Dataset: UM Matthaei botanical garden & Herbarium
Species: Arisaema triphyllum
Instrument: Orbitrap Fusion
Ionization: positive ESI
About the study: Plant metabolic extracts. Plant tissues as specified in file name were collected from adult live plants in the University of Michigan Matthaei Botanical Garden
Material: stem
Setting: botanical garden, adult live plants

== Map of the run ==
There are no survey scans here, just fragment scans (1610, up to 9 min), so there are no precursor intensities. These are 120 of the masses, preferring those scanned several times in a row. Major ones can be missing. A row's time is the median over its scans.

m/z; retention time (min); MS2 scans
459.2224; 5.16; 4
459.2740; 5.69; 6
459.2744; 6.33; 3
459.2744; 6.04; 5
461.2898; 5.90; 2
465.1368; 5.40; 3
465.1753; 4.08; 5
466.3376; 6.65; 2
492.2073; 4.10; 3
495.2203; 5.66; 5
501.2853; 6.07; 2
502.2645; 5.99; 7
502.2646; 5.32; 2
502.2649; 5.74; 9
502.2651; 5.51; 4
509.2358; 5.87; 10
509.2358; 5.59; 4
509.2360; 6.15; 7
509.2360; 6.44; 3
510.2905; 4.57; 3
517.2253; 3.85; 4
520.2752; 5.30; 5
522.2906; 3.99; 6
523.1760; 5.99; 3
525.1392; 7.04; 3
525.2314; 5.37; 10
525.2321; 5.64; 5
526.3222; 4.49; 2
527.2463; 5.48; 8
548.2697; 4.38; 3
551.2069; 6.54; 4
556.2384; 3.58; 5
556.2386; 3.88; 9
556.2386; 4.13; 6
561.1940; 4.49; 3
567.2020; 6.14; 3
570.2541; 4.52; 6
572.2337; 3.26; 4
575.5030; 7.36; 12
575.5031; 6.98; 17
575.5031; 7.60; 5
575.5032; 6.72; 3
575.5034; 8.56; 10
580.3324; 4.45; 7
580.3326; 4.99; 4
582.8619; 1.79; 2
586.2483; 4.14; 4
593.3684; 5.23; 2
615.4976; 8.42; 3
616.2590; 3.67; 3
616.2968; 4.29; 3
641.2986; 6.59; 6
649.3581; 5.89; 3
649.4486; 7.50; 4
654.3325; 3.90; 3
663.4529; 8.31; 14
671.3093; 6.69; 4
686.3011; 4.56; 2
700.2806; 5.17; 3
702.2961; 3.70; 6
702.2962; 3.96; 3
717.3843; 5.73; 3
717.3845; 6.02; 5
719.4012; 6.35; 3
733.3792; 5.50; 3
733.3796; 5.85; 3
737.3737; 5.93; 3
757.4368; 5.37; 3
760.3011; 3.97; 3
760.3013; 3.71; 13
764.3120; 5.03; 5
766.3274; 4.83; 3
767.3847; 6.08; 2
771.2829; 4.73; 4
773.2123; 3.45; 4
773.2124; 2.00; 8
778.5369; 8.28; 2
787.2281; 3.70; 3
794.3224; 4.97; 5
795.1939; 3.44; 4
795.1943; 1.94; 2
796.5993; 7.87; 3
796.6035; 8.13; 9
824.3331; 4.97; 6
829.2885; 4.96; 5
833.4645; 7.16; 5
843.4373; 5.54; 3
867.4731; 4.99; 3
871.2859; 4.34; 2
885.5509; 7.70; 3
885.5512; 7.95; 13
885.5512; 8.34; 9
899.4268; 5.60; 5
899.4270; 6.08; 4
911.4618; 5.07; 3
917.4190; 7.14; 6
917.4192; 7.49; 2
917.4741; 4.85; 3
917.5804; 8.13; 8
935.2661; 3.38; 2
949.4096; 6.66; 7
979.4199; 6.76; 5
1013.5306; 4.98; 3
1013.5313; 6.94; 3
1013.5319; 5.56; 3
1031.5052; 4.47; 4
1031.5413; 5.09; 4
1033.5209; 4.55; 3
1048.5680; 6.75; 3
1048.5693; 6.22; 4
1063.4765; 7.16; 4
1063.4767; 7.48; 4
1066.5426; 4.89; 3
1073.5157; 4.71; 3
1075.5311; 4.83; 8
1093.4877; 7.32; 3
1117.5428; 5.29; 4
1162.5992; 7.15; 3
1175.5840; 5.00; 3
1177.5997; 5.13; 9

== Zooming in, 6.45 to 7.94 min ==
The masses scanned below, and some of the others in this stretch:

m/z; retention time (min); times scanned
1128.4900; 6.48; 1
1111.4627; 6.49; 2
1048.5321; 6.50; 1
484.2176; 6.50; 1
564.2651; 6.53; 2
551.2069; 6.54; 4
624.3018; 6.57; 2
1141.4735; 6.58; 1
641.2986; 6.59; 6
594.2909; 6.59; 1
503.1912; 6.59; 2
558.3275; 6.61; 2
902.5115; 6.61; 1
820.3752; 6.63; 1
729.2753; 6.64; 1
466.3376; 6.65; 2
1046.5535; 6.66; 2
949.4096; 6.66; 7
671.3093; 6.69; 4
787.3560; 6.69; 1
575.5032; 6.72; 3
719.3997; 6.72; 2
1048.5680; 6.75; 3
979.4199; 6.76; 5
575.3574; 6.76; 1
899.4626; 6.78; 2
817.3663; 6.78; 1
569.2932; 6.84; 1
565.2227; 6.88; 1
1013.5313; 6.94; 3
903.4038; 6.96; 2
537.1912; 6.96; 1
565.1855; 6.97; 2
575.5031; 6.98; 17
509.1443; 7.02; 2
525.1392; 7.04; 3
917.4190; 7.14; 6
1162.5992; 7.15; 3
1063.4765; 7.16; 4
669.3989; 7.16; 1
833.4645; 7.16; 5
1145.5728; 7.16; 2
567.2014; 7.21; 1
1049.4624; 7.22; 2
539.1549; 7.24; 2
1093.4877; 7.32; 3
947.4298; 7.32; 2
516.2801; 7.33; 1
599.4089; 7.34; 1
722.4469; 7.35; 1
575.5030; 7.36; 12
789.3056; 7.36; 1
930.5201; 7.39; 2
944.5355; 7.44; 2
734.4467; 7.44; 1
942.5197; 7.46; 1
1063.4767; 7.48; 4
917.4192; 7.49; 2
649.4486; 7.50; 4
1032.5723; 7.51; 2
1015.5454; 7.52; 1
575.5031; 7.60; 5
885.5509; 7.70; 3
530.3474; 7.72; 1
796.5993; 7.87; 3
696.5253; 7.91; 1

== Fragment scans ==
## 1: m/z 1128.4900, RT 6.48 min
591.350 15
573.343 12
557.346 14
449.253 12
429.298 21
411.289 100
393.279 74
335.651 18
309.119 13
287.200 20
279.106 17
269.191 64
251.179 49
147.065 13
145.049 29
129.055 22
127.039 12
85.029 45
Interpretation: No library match. No formula scored well. Small ions: 129.055 C6H9O3+, 127.039 C6H7O3+, 85.029 C4H5O2+.

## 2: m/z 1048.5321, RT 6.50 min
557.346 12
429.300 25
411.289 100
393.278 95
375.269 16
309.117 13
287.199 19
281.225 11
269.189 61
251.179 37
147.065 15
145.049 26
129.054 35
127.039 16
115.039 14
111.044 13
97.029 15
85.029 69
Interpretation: Ion C50H82NO22+, likely [M+NH4]+ of C50H78O22; structure open. (p = 0.99).
Peak formulas, by exact mass: m/z 85.029 C4H5O2+; m/z 97.029 C5H5O2+; m/z 111.044 C6H7O2+; m/z 115.039 C5H7O3+; m/z 127.039 C6H7O3+; m/z 129.054 C6H9O3+; m/z 145.049 C6H9O4+; m/z 147.065 C6H11O4+; m/z 251.179 C19H23+; m/z 269.189 C19H25O+; m/z 375.269 C27H35O+; m/z 393.278 C27H37O2+; m/z 411.289 C27H39O3+; m/z 429.300 C27H41O4+
Candidates for C50H78O22 [M+NH4]+, with the chance of each: C=C(CCC1=C(C)C2C(CC3C4CC=C5CC(O)CC(OC6OCC(O)C(O)C6OC6OC(C)C(O)C(OC7OC(CO)C(O)C(O)C7O)C6O)C5(C)C4CCC32C)O1)COC1OC(CO)C(O)C(O)C1O 42%; CC(C(=O)CCC(C)COC1OC(CO)C(O)C(O)C1O)=C1C(=O)CC2C3CC=C4CC(OC5OC(CO)C(OC6OC(CO)C(O)C6O)C(O)C5OC5OC(C)C(O)C(O)C5O)CCC4(C)C3CCC12C 4%; not listed 54%

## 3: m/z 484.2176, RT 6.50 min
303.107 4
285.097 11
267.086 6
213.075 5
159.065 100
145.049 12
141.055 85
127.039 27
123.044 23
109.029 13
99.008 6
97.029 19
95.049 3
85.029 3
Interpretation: Ion formula probably C23H34NO10+. (p = 0.69).
Peak formulas, by exact mass: m/z 97.029 C5H5O2+; m/z 99.008 C4H3O3+; m/z 109.029 C6H5O2+; m/z 123.044 C7H7O2+; m/z 127.039 C6H7O3+; m/z 141.055 C7H9O3+; m/z 145.049 C6H9O4+; m/z 159.065 C7H11O4+; m/z 213.075 C10H13O5+; m/z 267.086 C13H15O6+; m/z 285.097 C13H17O7+; m/z 303.107 C13H19O8+

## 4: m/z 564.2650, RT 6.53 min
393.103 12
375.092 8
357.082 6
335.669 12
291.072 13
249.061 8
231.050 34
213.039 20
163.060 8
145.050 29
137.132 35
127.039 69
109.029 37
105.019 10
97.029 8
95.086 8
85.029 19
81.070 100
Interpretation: Ion C25H42NO13+, likely [M+NH4]+ of C25H38O13; structure open. (p = 0.98).
Peak formulas, by exact mass: m/z 81.070 C6H9+; m/z 85.029 C4H5O2+; m/z 95.086 C7H11+; m/z 97.029 C5H5O2+; m/z 105.019 C3H5O4+; m/z 109.029 C6H5O2+; m/z 127.039 C6H7O3+; m/z 137.132 C10H17+; m/z 145.050 C6H9O4+; m/z 163.060 C6H11O5+; m/z 213.039 C9H9O6+; m/z 231.050 C9H11O7+; m/z 249.061 C9H13O8+; m/z 291.072 C11H15O9+; m/z 375.092 C15H19O11+; m/z 393.103 C15H21O12+

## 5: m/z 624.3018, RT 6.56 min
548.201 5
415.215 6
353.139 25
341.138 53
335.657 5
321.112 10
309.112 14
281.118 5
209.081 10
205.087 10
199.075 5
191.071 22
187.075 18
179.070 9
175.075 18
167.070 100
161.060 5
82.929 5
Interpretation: Ion C31H46NO12+, likely [M+NH4]+ of C31H42O12; structure open. (p = 0.89).
Peak formulas, by exact mass: m/z 161.060 C10H9O2+; m/z 167.070 C9H11O3+; m/z 175.075 C11H11O2+; m/z 179.070 C10H11O3+; m/z 187.075 C12H11O2+; m/z 191.071 C11H11O3+; m/z 199.075 C13H11O2+; m/z 209.081 C11H13O4+; m/z 281.118 C18H17O3+; m/z 309.112 C19H17O4+; m/z 321.112 C20H17O4+; m/z 341.138 C20H21O5+
Candidates for C31H42O12 [M+NH4]+, with the chance of each: CCCCOCC=Cc1cc(OC)c2c(c1)C(COC1OC(CO)C(O)C(O)C1O)C(c1cc(OC)c(O)c(OC)c1)O2 (in silico) 12%; CCCCOCC=Cc1cc(OC)c2c(c1)C(CO)C(c1cc(OC)c(OC3OC(CO)C(O)C(O)C3O)c(OC)c1)O2 (in silico) 5%; not listed 83%

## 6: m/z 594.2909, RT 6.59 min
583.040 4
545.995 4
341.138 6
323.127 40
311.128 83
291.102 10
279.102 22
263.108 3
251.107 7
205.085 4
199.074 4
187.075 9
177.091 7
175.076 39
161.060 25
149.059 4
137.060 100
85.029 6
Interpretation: Ion C30H44NO11+, likely [M+NH4]+ of C30H40O11; structure open. (p = 0.98). Class: 2-arylbenzofuran flavonoids.
Peak formulas, by exact mass: m/z 85.029 C4H5O2+; m/z 137.060 C8H9O2+; m/z 149.059 C9H9O2+; m/z 161.060 C10H9O2+; m/z 175.076 C11H11O2+; m/z 177.091 C11H13O2+; m/z 187.075 C12H11O2+; m/z 251.107 C17H15O2+; m/z 279.102 C18H15O3+; m/z 291.102 C19H15O3+; m/z 311.128 C19H19O4+; m/z 323.127 C20H19O4+; m/z 341.138 C20H21O5+
Candidates for C30H40O11 [M+NH4]+, with the chance of each: CCCCOCC=Cc1cc(OC)c2c(c1)C(CO)C(c1ccc(OC3OC(CO)C(O)C(O)C3O)c(OC)c1)O2 (in silico) 12%; not listed 88%

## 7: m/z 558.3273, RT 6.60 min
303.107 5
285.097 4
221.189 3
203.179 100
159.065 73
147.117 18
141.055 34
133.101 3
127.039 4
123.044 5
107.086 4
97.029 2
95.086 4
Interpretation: Ion C28H48NO10+, likely [M+NH4]+ of C28H44O10; structure open. (p = 0.95).
Peak formulas, by exact mass: m/z 107.086 C8H11+; m/z 123.044 C7H7O2+; m/z 141.055 C7H9O3+; m/z 147.117 C11H15+; m/z 159.065 C7H11O4+; m/z 203.179 C15H23+; m/z 303.107 C13H19O8+

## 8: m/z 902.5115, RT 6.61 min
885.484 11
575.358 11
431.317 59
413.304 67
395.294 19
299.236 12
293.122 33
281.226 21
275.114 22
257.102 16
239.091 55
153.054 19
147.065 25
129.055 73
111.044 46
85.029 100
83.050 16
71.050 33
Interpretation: Tentatively CC1CCC2(OC1)OC1CC3C4CC=C5CC(OC6OC(CO)C(OC7OC(C)C(O)C(O)C7OC7OC(C)C(O)C(O)C7O)C(O)C6O)CCC5(C)C4CCC3(C)C1(O)C2C or a related isomer (C45H72O17, [M+NH4]+). (p = 0.51).
Peak formulas, by exact mass: m/z 71.050 C4H7O+; m/z 83.050 C5H7O+; m/z 85.029 C4H5O2+; m/z 111.044 C6H7O2+; m/z 129.055 C6H9O3+; m/z 147.065 C6H11O4+; m/z 153.054 C8H9O3+; m/z 239.091 C12H15O5+; m/z 257.102 C12H17O6+; m/z 281.226 C21H29+; m/z 299.236 C21H31O+; m/z 395.294 C27H39O2+; m/z 413.304 C27H41O3+; m/z 431.317 C27H43O4+; m/z 575.358 C33H51O8+; m/z 885.484 C45H73O17+ loss of NH3

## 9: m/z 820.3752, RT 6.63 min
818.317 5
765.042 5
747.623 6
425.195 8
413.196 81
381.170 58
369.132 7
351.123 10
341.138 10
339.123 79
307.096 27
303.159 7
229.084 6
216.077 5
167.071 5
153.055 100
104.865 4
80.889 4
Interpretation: Ion formula probably C41H58NO16+. (p = 0.56).
Peak formulas, by exact mass: m/z 153.055 C8H9O3+; m/z 167.071 C9H11O3+; m/z 303.159 C18H23O4+; m/z 307.096 C19H15O4+; m/z 339.123 C20H19O5+; m/z 341.138 C20H21O5+; m/z 351.123 C21H19O5+; m/z 369.132 C21H21O6+; m/z 381.170 C23H25O5+; m/z 413.196 C24H29O6+; m/z 425.195 C25H29O6+

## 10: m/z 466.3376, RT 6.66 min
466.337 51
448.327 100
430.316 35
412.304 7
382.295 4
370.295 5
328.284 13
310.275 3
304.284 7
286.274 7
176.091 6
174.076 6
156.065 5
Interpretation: Ion C23H48NO8+, likely [M+H]+ of C23H47NO8; structure open. (p = 0.95). Class: Organooxygen compounds.
Peak formulas, by exact mass: m/z 156.065 C7H10NO3+; m/z 174.076 C7H12NO4+; m/z 176.091 C7H14NO4+; m/z 286.274 C17H36NO2+; m/z 304.284 C17H38NO3+; m/z 328.284 C19H38NO3+; m/z 370.295 C21H40NO4+; m/z 382.295 C22H40NO4+; m/z 412.304 C23H42NO5+ loss of 3 H2O; m/z 430.316 C23H44NO6+ loss of 2 H2O; m/z 448.327 C23H46NO7+ loss of H2O; m/z 466.337 precursor

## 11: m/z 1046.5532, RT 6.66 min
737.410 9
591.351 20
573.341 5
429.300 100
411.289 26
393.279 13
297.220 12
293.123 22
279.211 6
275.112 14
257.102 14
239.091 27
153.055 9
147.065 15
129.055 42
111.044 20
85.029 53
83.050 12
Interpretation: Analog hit: Pennogenin rahamnosyl chacotrioside | CC1CCC2(OC1)OC1CC3C4CC=C5CC(OC6OC(CO)C(OC7OC(C)C(OC8OC(C)C(O)C(O)C8O)C(O)C7O)C(O)C6OC6OC(C)C(O)C(O)C6O)CCC5(C)C4CCC3(C)C1C2C | [M+NH4]+ | delta +13.9793 | +O -H2. That gives C51H80O21 ([M+NH4]+). The formula is firmer than the structure.
Peak formulas, by exact mass: m/z 85.029 C4H5O2+; m/z 111.044 C6H7O2+; m/z 129.055 C6H9O3+; m/z 147.065 C6H11O4+; m/z 239.091 C12H15O5+; m/z 257.102 C12H17O6+; m/z 275.112 C12H19O7+; m/z 293.123 C12H21O8+; m/z 411.289 C27H39O3+; m/z 429.300 C27H41O4+

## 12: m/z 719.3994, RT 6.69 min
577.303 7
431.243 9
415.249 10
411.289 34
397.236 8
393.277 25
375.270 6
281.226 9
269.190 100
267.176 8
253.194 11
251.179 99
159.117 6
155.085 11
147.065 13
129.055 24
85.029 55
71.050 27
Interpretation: The ion is C39H59O12+. (p = 1.00). Class: Steroids and steroid derivatives.
Peak formulas, by exact mass: m/z 71.050 C4H7O+; m/z 85.029 C4H5O2+; m/z 129.055 C6H9O3+; m/z 147.065 C6H11O4+; m/z 155.085 C12H11+; m/z 159.117 C12H15+; m/z 251.179 C19H23+; m/z 253.194 C19H25+; m/z 269.190 C19H25O+; m/z 281.226 C21H29+; m/z 375.270 C27H35O+; m/z 397.236 C25H33O4+; m/z 411.289 C27H39O3+; m/z 415.249 C25H35O5+; m/z 431.243 C25H35O6+

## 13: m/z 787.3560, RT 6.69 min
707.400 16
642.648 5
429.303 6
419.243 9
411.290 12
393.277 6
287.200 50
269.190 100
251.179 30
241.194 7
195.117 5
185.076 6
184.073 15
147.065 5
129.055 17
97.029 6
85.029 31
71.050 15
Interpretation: Ion C38H59O15S+, likely [M+H]+ of C38H58O15S; structure open. (p = 0.85).
Peak formulas, by exact mass: m/z 71.050 C4H7O+; m/z 85.029 C4H5O2+; m/z 97.029 C5H5O2+; m/z 129.055 C6H9O3+; m/z 147.065 C6H11O4+; m/z 195.117 C15H15+; m/z 241.194 C18H25+; m/z 251.179 C19H23+; m/z 269.190 C19H25O+; m/z 287.200 C19H27O2+; m/z 393.277 C27H37O2+; m/z 411.290 C27H39O3+; m/z 419.243 C24H35O6+; m/z 429.303 C24H45O4S+; m/z 707.400 C38H59O12+ loss of SO3
Candidates for C38H58O15S [M+H]+, with the chance of each: C=C1CCC2(OC1)OC1CC3C4CC=C5CC(O)CC(OC6OCC(OS(=O)(=O)O)C(O)C6OC6OC(C)C(O)C(O)C6O)C5(C)C4CCC3(C)C1C2C 43%; C=C1COC2(CC1O)OC1CC3C4CC=C5CC(O)CC(OC6OCC(S(=O)(=O)O)C(O)C6OC6OC(C)C(O)C(O)C6O)C5(C)C4CCC3(C)C1C2C 3%; not listed 54%

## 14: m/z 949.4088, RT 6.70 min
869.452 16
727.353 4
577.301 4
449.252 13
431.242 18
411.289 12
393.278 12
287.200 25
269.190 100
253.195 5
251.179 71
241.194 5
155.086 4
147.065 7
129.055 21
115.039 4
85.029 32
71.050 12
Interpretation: Ion formula probably C44H69O20S+. (p = 0.68).
Peak formulas, by exact mass: m/z 71.050 C4H7O+; m/z 85.029 C4H5O2+; m/z 115.039 C5H7O3+; m/z 129.055 C6H9O3+; m/z 147.065 C6H11O4+; m/z 155.086 C12H11+; m/z 241.194 C18H25+; m/z 251.179 C19H23+; m/z 253.195 C19H25+; m/z 269.190 C19H25O+; m/z 287.200 C19H27O2+; m/z 393.278 C27H37O2+; m/z 411.289 C27H39O3+; m/z 431.242 C25H35O6+; m/z 727.353 C36H55O15+; m/z 869.452 C44H69O17+ loss of SO3

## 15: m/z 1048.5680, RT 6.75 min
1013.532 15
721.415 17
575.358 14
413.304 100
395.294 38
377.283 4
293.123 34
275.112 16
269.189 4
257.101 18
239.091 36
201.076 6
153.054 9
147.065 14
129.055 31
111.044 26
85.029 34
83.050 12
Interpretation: Likely Chonglou Saponin VII, CC1CCC2(OC1)OC1CC3C4CC=C5CC(OC6OC(CO)C(OC7OC(C)C(OC8OC(C)C(O)C(O)C8O)C(O)C7O)C(O)C6OC6OC(C)C(O)C(O)C6O)CCC5(C)C4CCC3(C)C1(O)C2C or a close isomer (C51H82O21, [M+NH4]+). (p = 0.81).
Peak formulas, by exact mass: m/z 83.050 C5H7O+; m/z 85.029 C4H5O2+; m/z 111.044 C6H7O2+; m/z 129.055 C6H9O3+; m/z 147.065 C6H11O4+; m/z 153.054 C8H9O3+; m/z 201.076 C9H13O5+; m/z 239.091 C12H15O5+; m/z 257.101 C12H17O6+; m/z 275.112 C12H19O7+; m/z 293.123 C12H21O8+; m/z 395.294 C27H39O2+; m/z 413.304 C27H41O3+; m/z 721.415 C39H61O12+; m/z 1013.532 C51H81O20+ loss of H2O + NH3

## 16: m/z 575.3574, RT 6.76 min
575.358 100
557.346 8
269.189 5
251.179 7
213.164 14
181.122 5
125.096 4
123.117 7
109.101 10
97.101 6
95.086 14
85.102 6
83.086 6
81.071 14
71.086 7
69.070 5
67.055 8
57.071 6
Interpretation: The ion is C33H51O8+. (p = 0.98).
Peak formulas, by exact mass: m/z 57.071 C4H9+; m/z 67.055 C5H7+; m/z 69.070 C5H9+; m/z 71.086 C5H11+; m/z 81.071 C6H9+; m/z 83.086 C6H11+; m/z 85.102 C6H13+; m/z 95.086 C7H11+; m/z 97.101 C7H13+; m/z 109.101 C8H13+; m/z 123.117 C9H15+; m/z 125.096 C8H13O+; m/z 181.122 C11H17O2+; m/z 213.164 C16H21+; m/z 251.179 C19H23+; m/z 269.189 C19H25O+; m/z 557.346 C33H49O7+ loss of H2O; m/z 575.358 precursor
Candidates for C33H50O8 [M+H]+, with the chance of each: CC1CCC2(OC1)OC1C=C3C4CC=C5CC(OC6OC(CO)C(O)C(O)C6O)CCC5(C)C4CCC3(C)C1C2C (in silico) 12%; not listed 88%

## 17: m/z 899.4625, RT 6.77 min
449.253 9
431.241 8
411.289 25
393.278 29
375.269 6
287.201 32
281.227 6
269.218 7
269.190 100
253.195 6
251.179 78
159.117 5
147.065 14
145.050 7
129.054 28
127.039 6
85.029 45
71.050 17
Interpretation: Ion C45H71O18+, likely [M+H]+ of C45H70O18; structure open. (p = 0.77). Class: Steroids and steroid derivatives.
Peak formulas, by exact mass: m/z 71.050 C4H7O+; m/z 85.029 C4H5O2+; m/z 127.039 C6H7O3+; m/z 129.054 C6H9O3+; m/z 145.050 C6H9O4+; m/z 147.065 C6H11O4+; m/z 159.117 C12H15+; m/z 251.179 C19H23+; m/z 253.195 C19H25+; m/z 269.190 C19H25O+; m/z 281.227 C21H29+; m/z 287.201 C19H27O2+; m/z 375.269 C27H35O+; m/z 393.278 C27H37O2+; m/z 411.289 C27H39O3+; m/z 449.253 C25H37O7+

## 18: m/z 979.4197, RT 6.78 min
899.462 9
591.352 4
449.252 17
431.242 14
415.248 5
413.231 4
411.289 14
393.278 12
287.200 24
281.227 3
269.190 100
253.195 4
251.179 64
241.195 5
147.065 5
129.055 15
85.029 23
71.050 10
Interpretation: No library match. No formula scored well. Small ions: 129.055 C6H9O3+, 85.029 C4H5O2+, 71.050 C4H7O+.

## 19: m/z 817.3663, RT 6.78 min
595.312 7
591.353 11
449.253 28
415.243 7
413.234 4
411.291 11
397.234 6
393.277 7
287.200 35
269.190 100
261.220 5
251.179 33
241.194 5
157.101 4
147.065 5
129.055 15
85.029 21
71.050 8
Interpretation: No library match. No formula scored well. Small ions: 129.055 C6H9O3+, 85.029 C4H5O2+.

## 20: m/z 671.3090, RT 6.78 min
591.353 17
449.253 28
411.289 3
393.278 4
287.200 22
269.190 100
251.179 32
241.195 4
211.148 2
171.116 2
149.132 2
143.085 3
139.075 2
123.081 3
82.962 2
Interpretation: Ion C33H51O12S+, likely [M+H]+ of C33H50O12S; structure open. (p = 0.73).
Peak formulas, by exact mass: m/z 241.195 C18H25+; m/z 251.179 C19H23+; m/z 269.190 C19H25O+; m/z 287.200 C19H27O2+; m/z 449.253 C25H37O7+; m/z 591.353 C33H51O9+ loss of SO3

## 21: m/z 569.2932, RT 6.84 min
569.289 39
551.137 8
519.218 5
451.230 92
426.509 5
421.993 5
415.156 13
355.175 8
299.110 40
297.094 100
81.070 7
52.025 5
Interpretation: Ion formula probably C27H46NaO11+. A better scan would help confirm this. (p = 0.60).
Peak formulas, by exact mass: m/z 81.070 C6H9+; m/z 297.094 C12H18NaO7+; m/z 299.110 C12H20NaO7+; m/z 355.175 C18H27O7+; m/z 415.156 C17H28NaO10+; m/z 451.230 C22H36NaO8+; m/z 569.289 precursor

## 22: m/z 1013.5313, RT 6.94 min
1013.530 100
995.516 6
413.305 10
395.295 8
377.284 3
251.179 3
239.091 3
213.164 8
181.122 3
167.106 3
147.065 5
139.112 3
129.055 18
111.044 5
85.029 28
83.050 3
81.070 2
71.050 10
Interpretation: Tentatively CC1CCC2(OC1)OC1CC3C4CC=C5CC(OC6OC(CO)C(O)C(O)C6OC6OC(C)C(OC7OC(C)C(OC8OC(C)C(O)C(O)C8O)C(O)C7O)C(O)C6O)CCC5(C)C4CCC3(C)C1(O)C2C or a related isomer (C51H82O21, [M+H-H2O]+). (p = 0.52). Class: Steroids and steroid derivatives.
Peak formulas, by exact mass: m/z 71.050 C4H7O+; m/z 81.070 C6H9+; m/z 83.050 C5H7O+; m/z 85.029 C4H5O2+; m/z 111.044 C6H7O2+; m/z 129.055 C6H9O3+; m/z 139.112 C9H15O+; m/z 147.065 C6H11O4+; m/z 167.106 C10H15O2+; m/z 181.122 C11H17O2+; m/z 213.164 C16H21+; m/z 239.091 C12H15O5+; m/z 251.179 C19H23+; m/z 377.284 C27H37O+; m/z 395.295 C27H39O2+; m/z 413.305 C27H41O3+; m/z 1013.530 precursor

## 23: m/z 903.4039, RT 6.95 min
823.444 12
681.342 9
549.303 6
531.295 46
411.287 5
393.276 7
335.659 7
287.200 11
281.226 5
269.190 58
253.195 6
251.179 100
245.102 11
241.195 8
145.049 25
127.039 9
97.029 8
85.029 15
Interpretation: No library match. No formula scored well. Small ions: 127.039 C6H7O3+, 97.029 C5H5O2+, 85.029 C4H5O2+.

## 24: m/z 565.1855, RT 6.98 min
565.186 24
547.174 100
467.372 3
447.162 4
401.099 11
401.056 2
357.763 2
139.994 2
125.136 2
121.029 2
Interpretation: Ion formula probably C34H29O8+. A better scan would help confirm this. (p = 0.87).
Peak formulas, by exact mass: m/z 547.174 C34H27O7+ loss of H2O; m/z 565.186 precursor
Candidates for C34H28O8 [M+H]+, with the chance of each: O=C1CC2C3=C(OC(c4ccccc4)CC3=O)C3C(C4C=C5OC(c6ccccc6)CC(=O)C53C3CC(=O)OC43)C2O1 12%; not listed 88%

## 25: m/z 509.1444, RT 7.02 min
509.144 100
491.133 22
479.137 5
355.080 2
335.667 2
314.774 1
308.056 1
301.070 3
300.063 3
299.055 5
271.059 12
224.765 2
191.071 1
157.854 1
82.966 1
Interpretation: Ion C27H25O10+, likely [M+H]+ of C27H24O10; structure open. (p = 0.96).
Peak formulas, by exact mass: m/z 271.059 C15H11O5+; m/z 299.055 C16H11O6+; m/z 300.063 C16H12O6+•; m/z 301.070 C16H13O6+; m/z 491.133 C27H23O9+ loss of H2O; m/z 509.144 precursor
Candidates for C27H24O10 [M+H]+, with the chance of each: COc1ccc(-c2coc3c4c(ccc3c2=O)OC(c2cc(OC)c(O)c(OC)c2)C(CO)O4)cc1O 18%; COc1cc(-c2coc3c4c(ccc3c2=O)OC(c2cc(OC)c(O)c(OC)c2)C(CO)O4)ccc1O (in silico) 5%; not listed 77%

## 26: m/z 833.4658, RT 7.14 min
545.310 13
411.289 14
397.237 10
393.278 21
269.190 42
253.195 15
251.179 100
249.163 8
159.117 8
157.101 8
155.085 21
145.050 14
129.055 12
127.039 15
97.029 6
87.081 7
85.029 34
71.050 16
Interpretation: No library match. No formula scored well. Small ions: 159.117 C12H15+, 157.101 C12H13+, 155.085 C12H11+, 145.050 C6H9O4+, 129.055 C6H9O3+, 127.039 C6H7O3+, 97.029 C5H5O2+, 85.029 C4H5O2+.

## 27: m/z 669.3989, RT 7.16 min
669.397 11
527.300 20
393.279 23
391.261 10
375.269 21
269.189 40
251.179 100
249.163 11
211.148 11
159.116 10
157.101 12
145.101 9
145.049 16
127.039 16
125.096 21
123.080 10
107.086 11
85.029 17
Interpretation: Ion formula probably C39H57O9+. A better scan would help confirm this. (p = 0.76).
Peak formulas, by exact mass: m/z 85.029 C4H5O2+; m/z 107.086 C8H11+; m/z 123.080 C8H11O+; m/z 125.096 C8H13O+; m/z 127.039 C6H7O3+; m/z 145.049 C6H9O4+; m/z 145.101 C11H13+; m/z 157.101 C12H13+; m/z 159.116 C12H15+; m/z 211.148 C16H19+; m/z 249.163 C19H21+; m/z 251.179 C19H23+; m/z 269.189 C19H25O+; m/z 375.269 C27H35O+; m/z 393.279 C27H37O2+; m/z 527.300 C31H43O7+; m/z 669.397 precursor

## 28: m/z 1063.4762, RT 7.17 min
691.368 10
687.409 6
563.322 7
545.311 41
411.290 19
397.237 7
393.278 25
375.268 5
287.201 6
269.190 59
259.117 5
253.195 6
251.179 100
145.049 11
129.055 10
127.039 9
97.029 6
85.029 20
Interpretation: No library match. No formula scored well. Small ions: 145.049 C6H9O4+, 129.055 C6H9O3+, 127.039 C6H7O3+, 97.029 C5H5O2+, 85.029 C4H5O2+.

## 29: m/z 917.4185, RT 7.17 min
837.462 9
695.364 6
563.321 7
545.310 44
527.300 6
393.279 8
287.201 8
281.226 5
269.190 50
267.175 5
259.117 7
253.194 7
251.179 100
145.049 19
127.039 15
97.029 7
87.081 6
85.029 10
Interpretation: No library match. No formula scored well. Small ions: 145.049 C6H9O4+, 127.039 C6H7O3+, 97.029 C5H5O2+, 87.081 C5H11O+, 85.029 C4H5O2+.

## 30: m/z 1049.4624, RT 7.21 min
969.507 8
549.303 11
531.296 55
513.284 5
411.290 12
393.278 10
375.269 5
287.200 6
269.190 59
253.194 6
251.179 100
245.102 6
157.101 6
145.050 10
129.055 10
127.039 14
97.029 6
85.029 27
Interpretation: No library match. No formula scored well. Small ions: 157.101 C12H13+, 145.050 C6H9O4+, 129.055 C6H9O3+, 127.039 C6H7O3+, 97.029 C5H5O2+, 85.029 C4H5O2+.

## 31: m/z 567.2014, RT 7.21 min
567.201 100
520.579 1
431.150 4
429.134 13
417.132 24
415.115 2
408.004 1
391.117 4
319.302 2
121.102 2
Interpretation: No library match. Tentative formulas, best first: C34H31O8+ 0.61. If right, neutral C34H30O8, [M+H]+. Assuming C34H31O8+: fragment formulas: 431.150 C26H23O6+, 429.134 C26H21O6+, 417.132 C25H21O6+, 391.117 C23H19O6+, 121.102 C9H13+.

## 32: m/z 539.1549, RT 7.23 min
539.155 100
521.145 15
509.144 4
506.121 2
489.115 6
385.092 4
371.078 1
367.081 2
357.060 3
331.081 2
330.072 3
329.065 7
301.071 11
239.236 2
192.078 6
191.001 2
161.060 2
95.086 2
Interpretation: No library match. No formula scored well. Mass differences fit H2O to 521.145, CH2O to 509.144. Small ions: 95.086 C7H11+.

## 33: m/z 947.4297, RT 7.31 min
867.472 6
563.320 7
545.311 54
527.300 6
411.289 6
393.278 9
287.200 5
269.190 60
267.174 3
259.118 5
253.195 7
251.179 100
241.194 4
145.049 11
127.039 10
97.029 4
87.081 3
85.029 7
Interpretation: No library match. No formula scored well. Small ions: 145.049 C6H9O4+, 127.039 C6H7O3+, 85.029 C4H5O2+.

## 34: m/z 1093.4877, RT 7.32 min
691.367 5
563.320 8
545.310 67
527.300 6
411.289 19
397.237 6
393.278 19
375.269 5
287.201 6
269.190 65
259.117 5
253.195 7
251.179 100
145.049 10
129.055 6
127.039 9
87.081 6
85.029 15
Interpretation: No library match. No formula scored well. Small ions: 145.049 C6H9O4+, 129.055 C6H9O3+, 127.039 C6H7O3+, 87.081 C5H11O+, 85.029 C4H5O2+.

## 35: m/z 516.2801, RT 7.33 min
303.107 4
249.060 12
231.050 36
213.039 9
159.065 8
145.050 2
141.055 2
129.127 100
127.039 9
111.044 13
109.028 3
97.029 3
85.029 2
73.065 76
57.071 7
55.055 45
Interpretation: Ion formula probably C25H42NO10+. (p = 0.51).
Peak formulas, by exact mass: m/z 55.055 C4H7+; m/z 57.071 C4H9+; m/z 73.065 C4H9O+; m/z 111.044 C6H7O2+; m/z 127.039 C6H7O3+; m/z 129.127 C8H17O+; m/z 159.065 C7H11O4+; m/z 213.039 C9H9O6+; m/z 231.050 C9H11O7+; m/z 249.060 C9H13O8+; m/z 303.107 C13H19O8+

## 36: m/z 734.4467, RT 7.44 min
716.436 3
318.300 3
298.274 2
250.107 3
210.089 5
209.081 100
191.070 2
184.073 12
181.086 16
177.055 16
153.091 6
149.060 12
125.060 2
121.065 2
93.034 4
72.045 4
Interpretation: Ion formula probably C40H64NO11+. This ion alone may not settle the call. (p = 0.65).
Peak formulas, by exact mass: m/z 149.060 C9H9O2+; m/z 153.091 C9H13O2+; m/z 177.055 C10H9O3+; m/z 181.086 C10H13O3+; m/z 209.081 C11H13O4+

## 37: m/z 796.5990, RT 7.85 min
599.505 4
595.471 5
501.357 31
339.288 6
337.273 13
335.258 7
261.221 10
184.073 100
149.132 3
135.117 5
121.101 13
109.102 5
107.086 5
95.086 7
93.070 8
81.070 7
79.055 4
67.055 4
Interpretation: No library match. No formula scored well. Small ions: 121.101 C9H13+, 95.086 C7H11+, 93.070 C7H9+, 81.070 C6H9+.

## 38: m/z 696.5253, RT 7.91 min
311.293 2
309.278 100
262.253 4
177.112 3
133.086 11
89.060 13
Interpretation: Tentatively CCCCCCCCC=CCCCCCCCC(=O)OCCOCCOCCOCCOCCOCCOCCOCCOCCO or a related isomer (C36H70O11, [M+NH4]+). (p = 0.64).
Peak formulas, by exact mass: m/z 89.060 C4H9O2+; m/z 133.086 C6H13O3+; m/z 309.278 C20H37O2+

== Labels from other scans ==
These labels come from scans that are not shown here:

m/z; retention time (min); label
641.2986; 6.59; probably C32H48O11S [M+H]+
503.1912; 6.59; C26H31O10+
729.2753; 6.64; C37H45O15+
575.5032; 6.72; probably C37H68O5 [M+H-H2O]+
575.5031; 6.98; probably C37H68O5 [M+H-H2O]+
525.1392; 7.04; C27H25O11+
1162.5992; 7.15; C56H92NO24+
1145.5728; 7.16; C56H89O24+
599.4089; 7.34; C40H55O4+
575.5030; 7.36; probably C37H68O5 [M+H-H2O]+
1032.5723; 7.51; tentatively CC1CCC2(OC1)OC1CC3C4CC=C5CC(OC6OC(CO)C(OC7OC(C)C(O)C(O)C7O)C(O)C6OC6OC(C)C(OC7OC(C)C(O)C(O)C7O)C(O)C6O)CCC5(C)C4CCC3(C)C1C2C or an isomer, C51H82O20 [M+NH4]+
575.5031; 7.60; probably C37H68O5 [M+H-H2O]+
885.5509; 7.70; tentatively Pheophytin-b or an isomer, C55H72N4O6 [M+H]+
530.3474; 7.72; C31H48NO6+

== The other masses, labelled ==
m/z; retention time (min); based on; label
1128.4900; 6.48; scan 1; unknown
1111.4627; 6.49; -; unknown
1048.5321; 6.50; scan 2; probably C50H78O22 [M+NH4]+
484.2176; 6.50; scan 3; tentatively C23H34NO10+
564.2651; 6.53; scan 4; probably C25H38O13 [M+NH4]+
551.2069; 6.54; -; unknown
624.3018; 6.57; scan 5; probably C31H42O12 [M+NH4]+
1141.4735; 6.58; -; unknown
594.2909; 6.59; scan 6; probably C30H40O11 [M+NH4]+
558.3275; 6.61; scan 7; probably C28H44O10 [M+NH4]+
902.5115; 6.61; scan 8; tentatively CC1CCC2(OC1)OC1CC3C4CC=C5CC(OC6OC(CO)C(OC7OC(C)C(O)C(O)C7OC7OC(C)C(O)C(O)C7O)C(O)C6O)CCC5(C)C4CCC3(C)C1(O)C2C or an isomer, C45H72O17 [M+NH4]+
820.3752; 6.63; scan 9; tentatively C41H58NO16+
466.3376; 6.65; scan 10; probably C23H47NO8 [M+H]+
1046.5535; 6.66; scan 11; probably C51H80O21 [M+NH4]+
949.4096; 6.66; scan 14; tentatively C44H69O20S+
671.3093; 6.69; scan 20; probably C33H50O12S [M+H]+
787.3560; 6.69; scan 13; probably C38H58O15S [M+H]+
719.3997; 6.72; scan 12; C39H59O12+
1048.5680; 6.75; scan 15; likely Chonglou Saponin VII or an isomer, C51H82O21 [M+NH4]+
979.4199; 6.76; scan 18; unknown
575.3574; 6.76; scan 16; C33H51O8+
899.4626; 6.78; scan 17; probably C45H70O18 [M+H]+
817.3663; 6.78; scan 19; unknown
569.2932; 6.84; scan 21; tentatively C27H46NaO11+
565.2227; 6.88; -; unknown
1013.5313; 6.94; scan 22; tentatively CC1CCC2(OC1)OC1CC3C4CC=C5CC(OC6OC(CO)C(O)C(O)C6OC6OC(C)C(OC7OC(C)C(OC8OC(C)C(O)C(O)C8O)C(O)C7O)C(O)C6O)CCC5(C)C4CCC3(C)C1(O)C2C or an isomer, C51H82O21 [M+H-H2O]+
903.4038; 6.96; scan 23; unknown
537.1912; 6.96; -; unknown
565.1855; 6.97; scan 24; tentatively C34H29O8+
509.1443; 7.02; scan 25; probably C27H24O10 [M+H]+
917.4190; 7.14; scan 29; unknown
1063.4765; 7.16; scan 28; unknown
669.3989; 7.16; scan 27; tentatively C39H57O9+
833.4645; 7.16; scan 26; unknown
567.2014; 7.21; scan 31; unknown
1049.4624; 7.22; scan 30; unknown
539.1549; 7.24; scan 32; unknown
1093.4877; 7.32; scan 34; unknown
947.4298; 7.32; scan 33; unknown
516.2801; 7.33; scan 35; tentatively C25H42NO10+
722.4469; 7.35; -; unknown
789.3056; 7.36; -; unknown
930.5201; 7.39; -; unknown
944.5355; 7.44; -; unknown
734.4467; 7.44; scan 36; tentatively C40H64NO11+
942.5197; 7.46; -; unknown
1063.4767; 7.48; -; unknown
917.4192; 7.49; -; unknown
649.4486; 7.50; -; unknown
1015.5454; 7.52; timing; probably [M+H]+ of the molecule that gives 1032.5723 (C51H82O20)
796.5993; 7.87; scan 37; unknown
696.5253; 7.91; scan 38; tentatively CCCCCCCCC=CCCCCCCCC(=O)OCCOCCOCCOCCOCCOCCOCCOCCOCCO or an isomer, C36H70O11 [M+NH4]+, usually a lab contaminant

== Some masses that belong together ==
- At 7.51 min, 2 masses probably come from one molecule, tentatively CC1CCC2(OC1)OC1CC3C4CC=C5CC(OC6OC(CO)C(OC7OC(C)C(O)C(O)C7O)C(O)C6OC6OC(C)C(OC7OC(C)C(O)C(O)C7O)C(O)C6O)CCC5(C)C4CCC3(C)C1C2C or an isomer (C51H82O20): 1032.5723 [M+NH4]+ and 1015.5454 [M+H]+.